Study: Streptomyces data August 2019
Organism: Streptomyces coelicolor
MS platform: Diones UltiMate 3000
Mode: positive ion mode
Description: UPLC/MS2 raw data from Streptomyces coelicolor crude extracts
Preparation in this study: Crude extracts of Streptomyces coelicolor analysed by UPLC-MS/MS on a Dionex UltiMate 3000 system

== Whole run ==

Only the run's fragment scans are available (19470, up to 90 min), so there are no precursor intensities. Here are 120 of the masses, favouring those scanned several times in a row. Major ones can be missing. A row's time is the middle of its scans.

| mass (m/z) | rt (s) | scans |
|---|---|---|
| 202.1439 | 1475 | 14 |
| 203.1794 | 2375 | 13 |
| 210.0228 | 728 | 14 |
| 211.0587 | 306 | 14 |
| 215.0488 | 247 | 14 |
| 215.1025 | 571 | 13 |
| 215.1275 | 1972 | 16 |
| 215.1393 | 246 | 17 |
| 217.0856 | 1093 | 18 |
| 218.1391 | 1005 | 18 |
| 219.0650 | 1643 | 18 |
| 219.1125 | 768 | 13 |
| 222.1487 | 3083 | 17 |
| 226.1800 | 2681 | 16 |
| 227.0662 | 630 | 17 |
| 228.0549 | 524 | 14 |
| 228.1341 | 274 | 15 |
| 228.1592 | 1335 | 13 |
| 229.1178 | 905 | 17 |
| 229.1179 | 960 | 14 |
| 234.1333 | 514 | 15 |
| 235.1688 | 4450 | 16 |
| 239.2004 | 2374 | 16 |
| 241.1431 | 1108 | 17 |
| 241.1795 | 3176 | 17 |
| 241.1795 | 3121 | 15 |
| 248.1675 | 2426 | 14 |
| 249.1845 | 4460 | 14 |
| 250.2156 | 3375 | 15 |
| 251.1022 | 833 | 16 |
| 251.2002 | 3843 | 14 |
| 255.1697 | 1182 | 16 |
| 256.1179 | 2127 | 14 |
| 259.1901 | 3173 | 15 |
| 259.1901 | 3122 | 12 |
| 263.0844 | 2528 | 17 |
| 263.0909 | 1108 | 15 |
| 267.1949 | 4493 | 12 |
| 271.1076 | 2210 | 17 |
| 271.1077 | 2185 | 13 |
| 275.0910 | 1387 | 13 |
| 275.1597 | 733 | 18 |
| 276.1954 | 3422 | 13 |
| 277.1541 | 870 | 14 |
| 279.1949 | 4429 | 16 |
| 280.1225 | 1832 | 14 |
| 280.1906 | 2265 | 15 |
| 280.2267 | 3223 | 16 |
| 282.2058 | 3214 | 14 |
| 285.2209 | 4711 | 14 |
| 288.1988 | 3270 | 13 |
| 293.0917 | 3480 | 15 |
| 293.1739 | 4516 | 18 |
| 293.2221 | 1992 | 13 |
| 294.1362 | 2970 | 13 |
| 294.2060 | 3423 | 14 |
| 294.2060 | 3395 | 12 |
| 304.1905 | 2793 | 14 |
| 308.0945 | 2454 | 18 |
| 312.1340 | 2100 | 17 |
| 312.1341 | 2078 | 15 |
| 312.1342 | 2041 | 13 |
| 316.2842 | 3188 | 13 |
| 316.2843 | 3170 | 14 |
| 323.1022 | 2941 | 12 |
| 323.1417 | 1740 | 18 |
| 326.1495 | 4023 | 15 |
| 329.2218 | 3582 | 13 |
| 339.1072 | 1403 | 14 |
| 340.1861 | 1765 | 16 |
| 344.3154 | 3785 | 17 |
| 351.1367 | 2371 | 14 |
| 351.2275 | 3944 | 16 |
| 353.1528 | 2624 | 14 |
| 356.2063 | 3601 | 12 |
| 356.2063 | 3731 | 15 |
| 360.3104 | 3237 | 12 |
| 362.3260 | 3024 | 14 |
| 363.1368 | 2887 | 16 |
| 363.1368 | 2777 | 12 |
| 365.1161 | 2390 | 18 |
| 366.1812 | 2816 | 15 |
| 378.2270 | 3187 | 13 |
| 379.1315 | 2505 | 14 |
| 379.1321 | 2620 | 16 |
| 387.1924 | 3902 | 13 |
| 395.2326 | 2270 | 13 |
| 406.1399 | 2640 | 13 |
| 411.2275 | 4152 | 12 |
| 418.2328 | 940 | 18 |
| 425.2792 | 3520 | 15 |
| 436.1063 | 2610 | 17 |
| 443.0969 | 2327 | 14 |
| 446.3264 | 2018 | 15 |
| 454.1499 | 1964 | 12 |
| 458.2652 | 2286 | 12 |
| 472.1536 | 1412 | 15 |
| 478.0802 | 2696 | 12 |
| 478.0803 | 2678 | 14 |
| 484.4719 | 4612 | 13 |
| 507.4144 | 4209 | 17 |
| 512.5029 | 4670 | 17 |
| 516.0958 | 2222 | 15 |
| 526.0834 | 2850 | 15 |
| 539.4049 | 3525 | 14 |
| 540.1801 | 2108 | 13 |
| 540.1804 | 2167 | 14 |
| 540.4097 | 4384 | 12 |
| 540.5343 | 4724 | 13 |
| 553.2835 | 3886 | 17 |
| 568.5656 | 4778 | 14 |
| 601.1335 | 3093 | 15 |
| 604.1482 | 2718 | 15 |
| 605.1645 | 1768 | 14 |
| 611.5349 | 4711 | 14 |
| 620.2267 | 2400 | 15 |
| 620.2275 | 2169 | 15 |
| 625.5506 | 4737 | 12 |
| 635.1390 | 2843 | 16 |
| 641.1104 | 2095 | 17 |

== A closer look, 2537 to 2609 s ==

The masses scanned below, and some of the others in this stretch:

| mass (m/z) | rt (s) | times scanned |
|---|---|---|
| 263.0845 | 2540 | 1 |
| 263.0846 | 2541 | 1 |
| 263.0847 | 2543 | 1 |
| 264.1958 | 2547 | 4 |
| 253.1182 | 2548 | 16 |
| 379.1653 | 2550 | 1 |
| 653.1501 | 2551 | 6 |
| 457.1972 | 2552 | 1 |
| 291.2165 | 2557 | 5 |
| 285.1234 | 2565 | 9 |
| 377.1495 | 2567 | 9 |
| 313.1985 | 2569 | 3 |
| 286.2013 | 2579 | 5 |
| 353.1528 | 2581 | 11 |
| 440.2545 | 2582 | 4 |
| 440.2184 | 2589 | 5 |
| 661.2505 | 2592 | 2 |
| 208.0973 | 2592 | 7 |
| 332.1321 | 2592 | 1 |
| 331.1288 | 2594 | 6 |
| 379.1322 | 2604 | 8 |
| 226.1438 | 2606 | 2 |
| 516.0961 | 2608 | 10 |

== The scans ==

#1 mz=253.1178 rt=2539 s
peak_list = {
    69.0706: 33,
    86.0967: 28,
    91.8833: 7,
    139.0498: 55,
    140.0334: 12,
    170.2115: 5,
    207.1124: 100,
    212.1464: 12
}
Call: Ion C12H17N2O4+, likely [M+H]+ of C12H16N2O4; structure open. Class: Carboxylic acids and derivatives.
Candidates for C12H16N2O4 [M+H]+, with the chance of each: CCC(C)C(NC(=O)c1ncccc1O)C(=O)O: 0.44 | CCC(C)C(NC(=O)c1ccc[nH]c1=O)C(=O)O: 0.04 | not listed: 0.52
Fragment ions: m/z 69.0706 C5H9+ | m/z 86.0967 C5H12N+ | m/z 139.0498 C6H7N2O2+ | m/z 140.0334 C6H6NO3+ | m/z 207.1124 C11H15N2O2+ (loss of CH2O2)

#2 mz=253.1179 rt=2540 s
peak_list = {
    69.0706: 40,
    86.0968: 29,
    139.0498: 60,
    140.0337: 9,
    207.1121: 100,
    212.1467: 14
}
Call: Ion C12H17N2O4+, likely [M+H]+ of C12H16N2O4; structure open. Class: Carboxylic acids and derivatives.
Candidates for C12H16N2O4 [M+H]+, with the chance of each: CCC(C)C(NC(=O)c1ncccc1O)C(=O)O: 0.44 | CCC(C)C(NC(=O)c1ccc[nH]c1=O)C(=O)O: 0.04 | not listed: 0.52
Fragment ions: m/z 69.0706 C5H9+ | m/z 86.0968 C5H12N+ | m/z 139.0498 C6H7N2O2+ | m/z 140.0337 C6H6NO3+ | m/z 207.1121 C11H15N2O2+ (loss of CH2O2)

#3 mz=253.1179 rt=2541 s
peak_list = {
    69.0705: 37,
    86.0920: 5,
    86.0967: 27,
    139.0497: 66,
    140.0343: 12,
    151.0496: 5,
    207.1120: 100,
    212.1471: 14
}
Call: Ion C12H17N2O4+, likely [M+H]+ of C12H16N2O4; structure open. Class: Carboxylic acids and derivatives.
Candidates for C12H16N2O4 [M+H]+, with the chance of each: CCC(C)C(NC(=O)c1ncccc1O)C(=O)O: 0.44 | CCC(C)C(NC(=O)c1ccc[nH]c1=O)C(=O)O: 0.04 | not listed: 0.52
Fragment ions: m/z 69.0705 C5H9+ | m/z 86.0967 C5H12N+ | m/z 139.0497 C6H7N2O2+ | m/z 140.0343 C6H6NO3+ | m/z 151.0496 C7H7N2O2+ | m/z 207.1120 C11H15N2O2+ (loss of CH2O2)

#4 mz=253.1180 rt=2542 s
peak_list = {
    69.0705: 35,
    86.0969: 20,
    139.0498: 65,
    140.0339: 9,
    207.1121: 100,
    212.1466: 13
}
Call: Ion C12H17N2O4+, likely [M+H]+ of C12H16N2O4; structure open. Class: Carboxylic acids and derivatives.
Candidates for C12H16N2O4 [M+H]+, with the chance of each: CCC(C)C(NC(=O)c1ncccc1O)C(=O)O: 0.44 | CCC(C)C(NC(=O)c1ccc[nH]c1=O)C(=O)O: 0.04 | not listed: 0.52
Fragment ions: m/z 69.0705 C5H9+ | m/z 86.0969 C5H12N+ | m/z 139.0498 C6H7N2O2+ | m/z 140.0339 C6H6NO3+ | m/z 207.1121 C11H15N2O2+ (loss of CH2O2)

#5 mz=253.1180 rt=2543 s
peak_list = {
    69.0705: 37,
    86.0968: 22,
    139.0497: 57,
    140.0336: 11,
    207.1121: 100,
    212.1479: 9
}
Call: Ion C12H17N2O4+, likely [M+H]+ of C12H16N2O4; structure open. Class: Carboxylic acids and derivatives.
Candidates for C12H16N2O4 [M+H]+, with the chance of each: CCC(C)C(NC(=O)c1ncccc1O)C(=O)O: 0.16 | not listed: 0.84
Fragment ions: m/z 69.0705 C5H9+ | m/z 86.0968 C5H12N+ | m/z 139.0497 C6H7N2O2+ | m/z 140.0336 C6H6NO3+ | m/z 207.1121 C11H15N2O2+ (loss of CH2O2)

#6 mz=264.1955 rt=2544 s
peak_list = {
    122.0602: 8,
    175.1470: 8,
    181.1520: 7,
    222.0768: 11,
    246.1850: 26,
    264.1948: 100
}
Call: Ion C16H26NO2+, likely [M+H]+ of C16H25NO2; structure open.
Candidates for C16H25NO2 [M+H]+, with the chance of each: Fawcettimine, CC1CC2CC(=O)C3CCCN4CCCC23C4(O)C1: 0.28 | Lycodoline, CC1CC2CC(=O)C3CCCN4CCCC2(O)C34C1: 0.16 | Annofoline, CC1CC23C4CCCN2CCCC3C(CC4O)C1=O: 0.06 | not listed: 0.50
Fragment ions: m/z 122.0602 C7H8NO+ | m/z 175.1470 C13H19+ (loss of C3H7NO2) | m/z 246.1850 C16H24NO+ (loss of H2O) | m/z 264.1948 C16H26NO2+ (precursor)

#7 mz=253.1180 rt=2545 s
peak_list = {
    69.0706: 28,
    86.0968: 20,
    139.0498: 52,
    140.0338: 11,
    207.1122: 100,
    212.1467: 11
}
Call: Ion C12H17N2O4+, likely [M+H]+ of C12H16N2O4; structure open. Class: Carboxylic acids and derivatives.
Candidates for C12H16N2O4 [M+H]+, with the chance of each: CCC(C)C(NC(=O)c1ncccc1O)C(=O)O: 0.16 | not listed: 0.84
Fragment ions: m/z 69.0706 C5H9+ | m/z 86.0968 C5H12N+ | m/z 139.0498 C6H7N2O2+ | m/z 140.0338 C6H6NO3+ | m/z 207.1122 C11H15N2O2+ (loss of CH2O2)

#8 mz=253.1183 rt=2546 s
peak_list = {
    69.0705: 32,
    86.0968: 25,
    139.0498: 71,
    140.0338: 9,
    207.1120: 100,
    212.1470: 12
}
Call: Ion C12H17N2O4+, likely [M+H]+ of C12H16N2O4; structure open. Class: Carboxylic acids and derivatives.
Candidates for C12H16N2O4 [M+H]+, with the chance of each: CCC(C)C(NC(=O)c1ncccc1O)C(=O)O: 0.44 | CCC(C)C(NC(=O)c1ccc[nH]c1=O)C(=O)O: 0.04 | not listed: 0.52
Fragment ions: m/z 69.0705 C5H9+ | m/z 86.0968 C5H12N+ | m/z 139.0498 C6H7N2O2+ | m/z 140.0338 C6H6NO3+ | m/z 207.1120 C11H15N2O2+ (loss of CH2O2)

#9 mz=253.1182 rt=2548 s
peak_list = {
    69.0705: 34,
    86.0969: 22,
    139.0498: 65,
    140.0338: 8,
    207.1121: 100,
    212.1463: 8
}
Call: Ion C12H17N2O4+, likely [M+H]+ of C12H16N2O4; structure open. Class: Carboxylic acids and derivatives.
Candidates for C12H16N2O4 [M+H]+, with the chance of each: CCC(C)C(NC(=O)c1ncccc1O)C(=O)O: 0.44 | CCC(C)C(NC(=O)c1ccc[nH]c1=O)C(=O)O: 0.04 | not listed: 0.52
Fragment ions: m/z 69.0705 C5H9+ | m/z 86.0969 C5H12N+ | m/z 139.0498 C6H7N2O2+ | m/z 140.0338 C6H6NO3+ | m/z 207.1121 C11H15N2O2+ (loss of CH2O2)

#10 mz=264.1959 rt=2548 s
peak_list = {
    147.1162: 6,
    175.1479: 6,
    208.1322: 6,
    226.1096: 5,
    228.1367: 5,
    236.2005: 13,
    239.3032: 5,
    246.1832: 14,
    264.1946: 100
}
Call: Ion C16H26NO2+, likely [M+H]+ of C16H25NO2; structure open.
Candidates for C16H25NO2 [M+H]+, with the chance of each: Fawcettimine, CC1CC2CC(=O)C3CCCN4CCCC23C4(O)C1: 0.20 | Lycodoline, CC1CC2CC(=O)C3CCCN4CCCC2(O)C34C1: 0.16 | CC1CC(O)C23CCCN4CCCC42C(=O)CC3C1: 0.06 | not listed: 0.58
Fragment ions: m/z 147.1162 C11H15+ | m/z 175.1479 C13H19+ (loss of C3H7NO2) | m/z 208.1322 C12H18NO2+ (loss of C4H8) | m/z 236.2005 C15H26NO+ (loss of CO) | m/z 246.1832 C16H24NO+ (loss of H2O) | m/z 264.1946 C16H26NO2+ (precursor)

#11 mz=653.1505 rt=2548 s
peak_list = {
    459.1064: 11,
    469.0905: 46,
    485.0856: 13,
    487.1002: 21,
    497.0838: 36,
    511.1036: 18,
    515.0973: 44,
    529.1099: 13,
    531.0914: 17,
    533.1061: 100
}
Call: Ion C32H29O15+, likely [M+H]+ of C32H28O15; structure open.
Candidates for C32H28O15 [M+H]+, with the chance of each: CC(=O)OC12CC(C(=O)c3c1cc1c(c3O)C(C)OC(CC(=O)O)C1)c1c(O)c3c(c(O)c12)C(O)=C(CC(O)CC(=O)O)C(=O)C3=O: 0.24 | not listed: 0.76
Fragment ions: m/z 459.1064 C26H19O8+ | m/z 469.0905 C27H17O8+ | m/z 485.0856 C27H17O9+ | m/z 487.1002 C27H19O9+ | m/z 515.0973 C28H19O10+ | m/z 529.1099 C29H21O10+ | m/z 531.0914 C28H19O11+ | m/z 533.1061 C28H21O11+

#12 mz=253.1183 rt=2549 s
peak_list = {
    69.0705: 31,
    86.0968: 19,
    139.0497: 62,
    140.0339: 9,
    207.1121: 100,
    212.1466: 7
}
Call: Ion C12H17N2O4+, likely [M+H]+ of C12H16N2O4; structure open. Class: Carboxylic acids and derivatives.
Candidates for C12H16N2O4 [M+H]+, with the chance of each: CCC(C)C(NC(=O)c1ncccc1O)C(=O)O: 0.16 | not listed: 0.84
Fragment ions: m/z 69.0705 C5H9+ | m/z 86.0968 C5H12N+ | m/z 139.0497 C6H7N2O2+ | m/z 140.0339 C6H6NO3+ | m/z 207.1121 C11H15N2O2+ (loss of CH2O2)

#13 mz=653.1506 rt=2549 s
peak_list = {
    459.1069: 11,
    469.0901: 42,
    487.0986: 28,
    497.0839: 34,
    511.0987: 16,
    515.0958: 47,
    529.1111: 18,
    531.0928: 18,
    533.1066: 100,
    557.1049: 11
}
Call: Ion C32H29O15+, likely [M+H]+ of C32H28O15; structure open.
Candidates for C32H28O15 [M+H]+, with the chance of each: CC(=O)OC12CC(C(=O)c3c1cc1c(c3O)C(C)OC(CC(=O)O)C1)c1c(O)c3c(c(O)c12)C(O)=C(CC(O)CC(=O)O)C(=O)C3=O: 0.24 | not listed: 0.76
Fragment ions: m/z 459.1069 C26H19O8+ | m/z 469.0901 C27H17O8+ | m/z 487.0986 C27H19O9+ | m/z 511.0987 C29H19O9+ | m/z 515.0958 C28H19O10+ | m/z 529.1111 C29H21O10+ | m/z 531.0928 C28H19O11+ | m/z 533.1066 C28H21O11+ | m/z 557.1049 C30H21O11+

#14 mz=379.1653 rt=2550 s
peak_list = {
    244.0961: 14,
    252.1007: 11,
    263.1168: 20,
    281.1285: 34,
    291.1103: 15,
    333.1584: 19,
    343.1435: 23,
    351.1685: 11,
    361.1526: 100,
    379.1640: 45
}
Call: Ion C22H23N2O4+, likely [M+H]+ of C22H22N2O4; structure open.
Fragment ions: m/z 244.0961 C14H14NO3+ | m/z 252.1007 C16H14NO2+ | m/z 263.1168 C17H15N2O+ | m/z 281.1285 C17H17N2O2+ (loss of C5H6O2) | m/z 291.1103 C18H15N2O2+ (loss of C4H8O2) | m/z 333.1584 C21H21N2O2+ (loss of CH2O2) | m/z 343.1435 C22H19N2O2+ (loss of 2 H2O) | m/z 351.1685 C21H23N2O3+ (loss of CO) | m/z 361.1526 C22H21N2O3+ (loss of H2O) | m/z 379.1640 C22H23N2O4+ (precursor)

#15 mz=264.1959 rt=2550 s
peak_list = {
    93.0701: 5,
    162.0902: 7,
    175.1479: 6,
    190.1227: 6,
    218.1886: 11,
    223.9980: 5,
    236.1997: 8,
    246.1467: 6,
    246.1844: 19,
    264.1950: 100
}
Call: Ion C16H26NO2+, likely [M+H]+ of C16H25NO2; structure open. This scan alone may not settle the call.
Candidates for C16H25NO2 [M+H]+, with the chance of each: Fawcettimine, CC1CC2CC(=O)C3CCCN4CCCC23C4(O)C1: 0.16 | Lycodoline, CC1CC2CC(=O)C3CCCN4CCCC2(O)C34C1: 0.13 | CC1CC(O)C23CCCN4CCCC42C(=O)CC3C1: 0.04 | not listed: 0.67
Fragment ions: m/z 93.0701 C7H9+ | m/z 162.0902 C10H12NO+ | m/z 175.1479 C13H19+ (loss of C3H7NO2) | m/z 190.1227 C12H16NO+ (loss of C4H10O) | m/z 218.1886 C15H24N+ (loss of CH2O2) | m/z 236.1997 C15H26NO+ (loss of CO) | m/z 246.1844 C16H24NO+ (loss of H2O) | m/z 264.1950 C16H26NO2+ (precursor)

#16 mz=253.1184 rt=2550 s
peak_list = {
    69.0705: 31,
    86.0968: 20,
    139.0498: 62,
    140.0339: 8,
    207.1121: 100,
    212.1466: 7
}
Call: Ion C12H17N2O4+, likely [M+H]+ of C12H16N2O4; structure open. Class: Carboxylic acids and derivatives.
Candidates for C12H16N2O4 [M+H]+, with the chance of each: CCC(C)C(NC(=O)c1ncccc1O)C(=O)O: 0.44 | CCC(C)C(NC(=O)c1ccc[nH]c1=O)C(=O)O: 0.04 | not listed: 0.52
Fragment ions: m/z 69.0705 C5H9+ | m/z 86.0968 C5H12N+ | m/z 139.0498 C6H7N2O2+ | m/z 140.0339 C6H6NO3+ | m/z 207.1121 C11H15N2O2+ (loss of CH2O2)

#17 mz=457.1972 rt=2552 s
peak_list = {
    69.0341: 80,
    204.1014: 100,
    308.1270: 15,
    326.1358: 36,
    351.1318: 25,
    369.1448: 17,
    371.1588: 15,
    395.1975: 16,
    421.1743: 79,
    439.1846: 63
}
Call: Losses from the precursor: H2O to 439.1846, 2 H2O to 421.1743. Tentative formulas, best first: C24H29N2O7+ 0.89. Top candidate: [M+H]+ of C24H28N2O7. If C24H29N2O7+: assigned product ions: 439.1846 C24H27N2O6+, 421.1743 C24H25N2O5+, 395.1975 C23H27N2O4+, 371.1588 C20H23N2O5+, 369.1448 C20H21N2O5+, 351.1318 C20H19N2O4+, 308.1270 C19H18NO3+, 204.1014 C12H14NO2+, 69.0341 C4H5O+.

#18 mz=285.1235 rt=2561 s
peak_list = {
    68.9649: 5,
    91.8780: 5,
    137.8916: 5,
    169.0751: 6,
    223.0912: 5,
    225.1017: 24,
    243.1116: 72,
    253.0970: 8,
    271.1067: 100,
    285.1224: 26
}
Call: Ion C16H17N2O3+, likely [M+H]+ of C16H16N2O3; structure open.
Fragment ions: m/z 169.0751 C11H9N2+ | m/z 225.1017 C14H13N2O+ (loss of C2H4O2) | m/z 243.1116 C14H15N2O2+ (loss of C2H2O) | m/z 253.0970 C15H13N2O2+ (loss of CH4O) | m/z 271.1067 C15H15N2O3+ (loss of CH2) | m/z 285.1224 C16H17N2O3+ (precursor)

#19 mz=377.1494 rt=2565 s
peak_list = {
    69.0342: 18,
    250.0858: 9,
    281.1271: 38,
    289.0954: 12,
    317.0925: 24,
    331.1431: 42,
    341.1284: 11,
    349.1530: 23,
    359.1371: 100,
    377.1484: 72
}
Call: Ion C22H21N2O4+, likely [M+H]+ of C22H20N2O4; structure open.
Fragment ions: m/z 69.0342 C4H5O+ | m/z 250.0858 C16H12NO2+ | m/z 281.1271 C17H17N2O2+ (loss of C5H4O2) | m/z 289.0954 C18H13N2O2+ (loss of C4H8O2) | m/z 317.0925 C19H13N2O3+ (loss of C3H8O) | m/z 331.1431 C21H19N2O2+ (loss of CH2O2) | m/z 341.1284 C22H17N2O2+ (loss of 2 H2O) | m/z 349.1530 C21H21N2O3+ (loss of CO) | m/z 359.1371 C22H19N2O3+ (loss of H2O) | m/z 377.1484 C22H21N2O4+ (precursor)

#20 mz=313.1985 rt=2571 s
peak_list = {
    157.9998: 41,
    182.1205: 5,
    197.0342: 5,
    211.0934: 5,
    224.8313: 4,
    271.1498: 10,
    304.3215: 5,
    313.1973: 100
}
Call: Composition C15H30NaO5+; not identified further. This ion alone may not settle the call.

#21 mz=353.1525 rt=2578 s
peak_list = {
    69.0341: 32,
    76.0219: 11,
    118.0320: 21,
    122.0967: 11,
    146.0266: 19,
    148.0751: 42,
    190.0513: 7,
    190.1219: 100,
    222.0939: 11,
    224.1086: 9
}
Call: Fragments with one fitting formula: 122.0967 C8H12N+, 69.0341 C4H5O+. Tentative formulas, best first: C17H25N2O4S+ 0.25.

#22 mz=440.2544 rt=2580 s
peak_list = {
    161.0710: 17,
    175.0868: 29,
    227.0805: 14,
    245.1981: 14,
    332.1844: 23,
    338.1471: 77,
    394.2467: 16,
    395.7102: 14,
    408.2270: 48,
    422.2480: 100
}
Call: Composition C25H34N3O4+; not identified further.
Fragment ions: m/z 161.0710 C9H9N2O+ | m/z 175.0868 C10H11N2O+ | m/z 227.0805 C13H11N2O2+ | m/z 332.1844 C19H26NO4+ | m/z 338.1471 C19H20N3O3+ | m/z 394.2467 C24H32N3O2+ (loss of CH2O2) | m/z 408.2270 C24H30N3O3+ (loss of CH4O)

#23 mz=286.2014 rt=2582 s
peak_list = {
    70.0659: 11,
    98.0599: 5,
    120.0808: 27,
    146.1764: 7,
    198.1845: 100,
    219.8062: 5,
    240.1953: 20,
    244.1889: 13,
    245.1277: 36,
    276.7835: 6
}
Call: Tentative composition C15H28NO4+. Class: Carboxylic acids and derivatives.
Fragment ions: m/z 70.0659 C4H8N+ | m/z 98.0599 C5H8NO+ | m/z 120.0808 C8H10N+ | m/z 198.1845 C12H24NO+ (loss of C3H4O3) | m/z 240.1953 C14H26NO2+ (loss of CH2O2) | m/z 244.1889 C13H26NO3+ (loss of C2H2O)

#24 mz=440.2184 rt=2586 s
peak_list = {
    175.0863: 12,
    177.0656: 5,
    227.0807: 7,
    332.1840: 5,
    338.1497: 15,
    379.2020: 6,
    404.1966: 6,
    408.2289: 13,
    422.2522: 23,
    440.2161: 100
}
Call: Tentative composition C24H30N3O5+. This scan alone may not settle the call.
Fragment ions: m/z 175.0863 C10H11N2O+ | m/z 177.0656 C9H9N2O2+ | m/z 227.0807 C13H11N2O2+ | m/z 332.1840 C19H26NO4+ | m/z 338.1497 C19H20N3O3+ | m/z 379.2020 C23H27N2O3+ (loss of CH3NO2) | m/z 404.1966 C24H26N3O3+ (loss of 2 H2O) | m/z 440.2161 C24H30N3O5+ (precursor)

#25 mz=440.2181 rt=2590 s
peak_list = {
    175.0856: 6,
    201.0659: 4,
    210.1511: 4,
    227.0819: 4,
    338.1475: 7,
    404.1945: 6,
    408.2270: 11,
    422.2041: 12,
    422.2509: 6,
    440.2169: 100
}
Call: Tentative composition C24H30N3O5+.
Candidates for C24H29N3O5 [M+H]+, with the chance of each: CC1(C)C2CC3Oc4c(ccc(O)c4C(=O)NCCNc4ccccn4)C(O)C3(O)C1C2: 0.07 | C=c1[nH]c(=O)c(=Cc2c(C(C)(C)C(O)CO)[nH]c3ccc(CC4OC4(C)C)cc23)[nH]c1=O (in silico): 0.05 | not listed: 0.88
Fragment ions: m/z 175.0856 C10H11N2O+ | m/z 201.0659 C11H9N2O2+ | m/z 227.0819 C13H11N2O2+ | m/z 338.1475 C19H20N3O3+ | m/z 404.1945 C24H26N3O3+ (loss of 2 H2O) | m/z 422.2041 C24H28N3O4+ (loss of H2O) | m/z 440.2169 C24H30N3O5+ (precursor)

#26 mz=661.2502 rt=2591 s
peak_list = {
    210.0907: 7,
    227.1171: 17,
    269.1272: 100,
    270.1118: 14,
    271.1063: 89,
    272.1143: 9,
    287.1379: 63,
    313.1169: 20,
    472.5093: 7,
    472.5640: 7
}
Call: Tentative formulas, best first: C37H38N2NaO8+ 0.09.

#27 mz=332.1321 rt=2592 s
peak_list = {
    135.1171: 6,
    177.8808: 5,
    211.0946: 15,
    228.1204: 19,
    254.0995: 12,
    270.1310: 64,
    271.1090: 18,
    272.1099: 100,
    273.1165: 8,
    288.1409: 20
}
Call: Composition C17H19N2O5+; not identified further. What was isolated is the M+1 isotope of that ion.

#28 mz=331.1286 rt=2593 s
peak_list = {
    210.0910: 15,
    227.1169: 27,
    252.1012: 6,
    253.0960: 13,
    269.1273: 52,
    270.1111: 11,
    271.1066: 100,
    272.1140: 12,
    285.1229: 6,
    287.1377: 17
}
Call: Ion C17H19N2O5+, likely [M+H]+ of C17H18N2O5; structure open.
Fragment ions: m/z 210.0910 C14H12NO+ | m/z 227.1169 C14H15N2O+ | m/z 252.1012 C16H14NO2+ (loss of CH5NO3) | m/z 253.0960 C15H13N2O2+ (loss of C2H6O3) | m/z 269.1273 C16H17N2O2+ (loss of CH2O3) | m/z 270.1111 C16H16NO3+ (loss of CH3NO2) | m/z 271.1066 C15H15N2O3+ (loss of C2H4O2) | m/z 272.1140 C15H16N2O3+• | m/z 285.1229 C16H17N2O3+ (loss of CH2O2) | m/z 287.1377 C16H19N2O3+ (loss of CO2)

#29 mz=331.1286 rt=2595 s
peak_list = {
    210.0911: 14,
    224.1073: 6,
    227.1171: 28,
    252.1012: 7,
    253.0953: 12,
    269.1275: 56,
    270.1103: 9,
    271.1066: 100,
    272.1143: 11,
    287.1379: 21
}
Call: Ion C17H19N2O5+, likely [M+H]+ of C17H18N2O5; structure open.
Fragment ions: m/z 210.0911 C14H12NO+ | m/z 224.1073 C15H14NO+ | m/z 227.1171 C14H15N2O+ | m/z 252.1012 C16H14NO2+ (loss of CH5NO3) | m/z 253.0953 C15H13N2O2+ (loss of C2H6O3) | m/z 269.1275 C16H17N2O2+ (loss of CH2O3) | m/z 270.1103 C16H16NO3+ (loss of CH3NO2) | m/z 271.1066 C15H15N2O3+ (loss of C2H4O2) | m/z 272.1143 C15H16N2O3+• | m/z 287.1379 C16H19N2O3+ (loss of CO2)

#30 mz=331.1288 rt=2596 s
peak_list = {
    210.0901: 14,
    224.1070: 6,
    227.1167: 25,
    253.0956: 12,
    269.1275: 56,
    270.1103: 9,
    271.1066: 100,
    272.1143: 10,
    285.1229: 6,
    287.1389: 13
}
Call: Ion C17H19N2O5+, likely [M+H]+ of C17H18N2O5; structure open.
Fragment ions: m/z 210.0901 C14H12NO+ | m/z 224.1070 C15H14NO+ | m/z 227.1167 C14H15N2O+ | m/z 253.0956 C15H13N2O2+ (loss of C2H6O3) | m/z 269.1275 C16H17N2O2+ (loss of CH2O3) | m/z 270.1103 C16H16NO3+ (loss of CH3NO2) | m/z 271.1066 C15H15N2O3+ (loss of C2H4O2) | m/z 272.1143 C15H16N2O3+• | m/z 285.1229 C16H17N2O3+ (loss of CH2O2) | m/z 287.1389 C16H19N2O3+ (loss of CO2)

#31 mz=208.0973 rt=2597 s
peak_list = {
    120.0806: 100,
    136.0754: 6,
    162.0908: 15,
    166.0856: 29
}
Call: [M+H]+, C11H13NO3, CC(=O)NC(Cc1ccccc1)C(=O)O, N-acetylphenylalanine [level 2] No standard was run, so an isomer is possible. Belongs to Carboxylic acids and derivatives.
Fragment ions: m/z 120.0806 C8H10N+ phenylalanine immonium | m/z 162.0908 C10H12NO+ (loss of CH2O2) | m/z 166.0856 C9H12NO2+ (loss of C2H2O)

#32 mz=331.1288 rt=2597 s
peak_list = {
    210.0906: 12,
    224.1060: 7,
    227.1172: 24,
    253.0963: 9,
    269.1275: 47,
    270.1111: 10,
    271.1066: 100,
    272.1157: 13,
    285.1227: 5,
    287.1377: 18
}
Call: Ion C17H19N2O5+, likely [M+H]+ of C17H18N2O5; structure open.
Fragment ions: m/z 210.0906 C14H12NO+ | m/z 224.1060 C15H14NO+ | m/z 227.1172 C14H15N2O+ | m/z 253.0963 C15H13N2O2+ (loss of C2H6O3) | m/z 269.1275 C16H17N2O2+ (loss of CH2O3) | m/z 270.1111 C16H16NO3+ (loss of CH3NO2) | m/z 271.1066 C15H15N2O3+ (loss of C2H4O2) | m/z 272.1157 C15H16N2O3+• | m/z 285.1227 C16H17N2O3+ (loss of CH2O2) | m/z 287.1377 C16H19N2O3+ (loss of CO2)

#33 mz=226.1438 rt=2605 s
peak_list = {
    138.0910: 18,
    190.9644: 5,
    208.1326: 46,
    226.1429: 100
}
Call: Ion C12H20NO3+, likely [M+H]+ of C12H19NO3; structure open.
Fragment ions: m/z 138.0910 C8H12NO+ (loss of C4H8O2) | m/z 208.1326 C12H18NO2+ (loss of H2O) | m/z 226.1429 C12H20NO3+ (precursor)

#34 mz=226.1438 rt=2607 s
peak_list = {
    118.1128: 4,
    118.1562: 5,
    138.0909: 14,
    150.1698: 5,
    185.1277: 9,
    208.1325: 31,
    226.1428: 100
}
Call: Ion C12H20NO3+, likely [M+H]+ of C12H19NO3; structure open.
Fragment ions: m/z 138.0909 C8H12NO+ (loss of C4H8O2) | m/z 208.1325 C12H18NO2+ (loss of H2O) | m/z 226.1428 C12H20NO3+ (precursor)

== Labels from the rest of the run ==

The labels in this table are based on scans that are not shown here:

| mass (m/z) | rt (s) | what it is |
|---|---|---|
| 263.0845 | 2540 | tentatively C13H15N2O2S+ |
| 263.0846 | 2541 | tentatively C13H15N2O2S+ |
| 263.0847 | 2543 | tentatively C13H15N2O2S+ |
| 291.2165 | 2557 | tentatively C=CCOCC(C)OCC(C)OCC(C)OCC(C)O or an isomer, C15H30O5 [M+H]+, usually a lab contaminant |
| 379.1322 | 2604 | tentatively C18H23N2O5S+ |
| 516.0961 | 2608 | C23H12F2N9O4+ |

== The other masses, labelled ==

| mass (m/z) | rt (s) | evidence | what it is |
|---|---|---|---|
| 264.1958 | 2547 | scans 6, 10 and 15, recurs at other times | probably C16H25NO2 [M+H]+ (perhaps background, or a peak's tail) |
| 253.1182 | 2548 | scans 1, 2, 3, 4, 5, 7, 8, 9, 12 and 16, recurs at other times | probably C12H16N2O4 [M+H]+ (perhaps background, or a peak's tail) |
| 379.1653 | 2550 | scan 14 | probably C22H22N2O4 [M+H]+ |
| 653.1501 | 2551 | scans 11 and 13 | probably C32H28O15 [M+H]+ |
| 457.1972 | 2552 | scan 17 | not assigned |
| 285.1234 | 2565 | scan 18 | probably C16H16N2O3 [M+H]+ |
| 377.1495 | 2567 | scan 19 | probably C22H20N2O4 [M+H]+ |
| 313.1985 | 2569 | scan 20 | probably C15H30NaO5+ |
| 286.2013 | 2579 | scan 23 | tentatively C15H28NO4+ |
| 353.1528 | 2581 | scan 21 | not assigned |
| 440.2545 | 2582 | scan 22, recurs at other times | C25H34N3O4+ (perhaps background, or a peak's tail) |
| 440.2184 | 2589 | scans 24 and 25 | tentatively C24H30N3O5+ |
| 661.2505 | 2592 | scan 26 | not assigned |
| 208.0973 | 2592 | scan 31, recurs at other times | putatively N-acetylphenylalanine, C11H13NO3 [M+H]+ (perhaps background, or a peak's tail) |
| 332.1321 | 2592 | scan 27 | perhaps an isotope peak of C17H19N2O5+ |
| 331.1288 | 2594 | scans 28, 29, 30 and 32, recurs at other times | probably C17H18N2O5 [M+H]+ (perhaps background, or a peak's tail) |
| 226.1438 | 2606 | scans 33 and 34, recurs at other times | probably C12H19NO3 [M+H]+ (perhaps background, or a peak's tail) |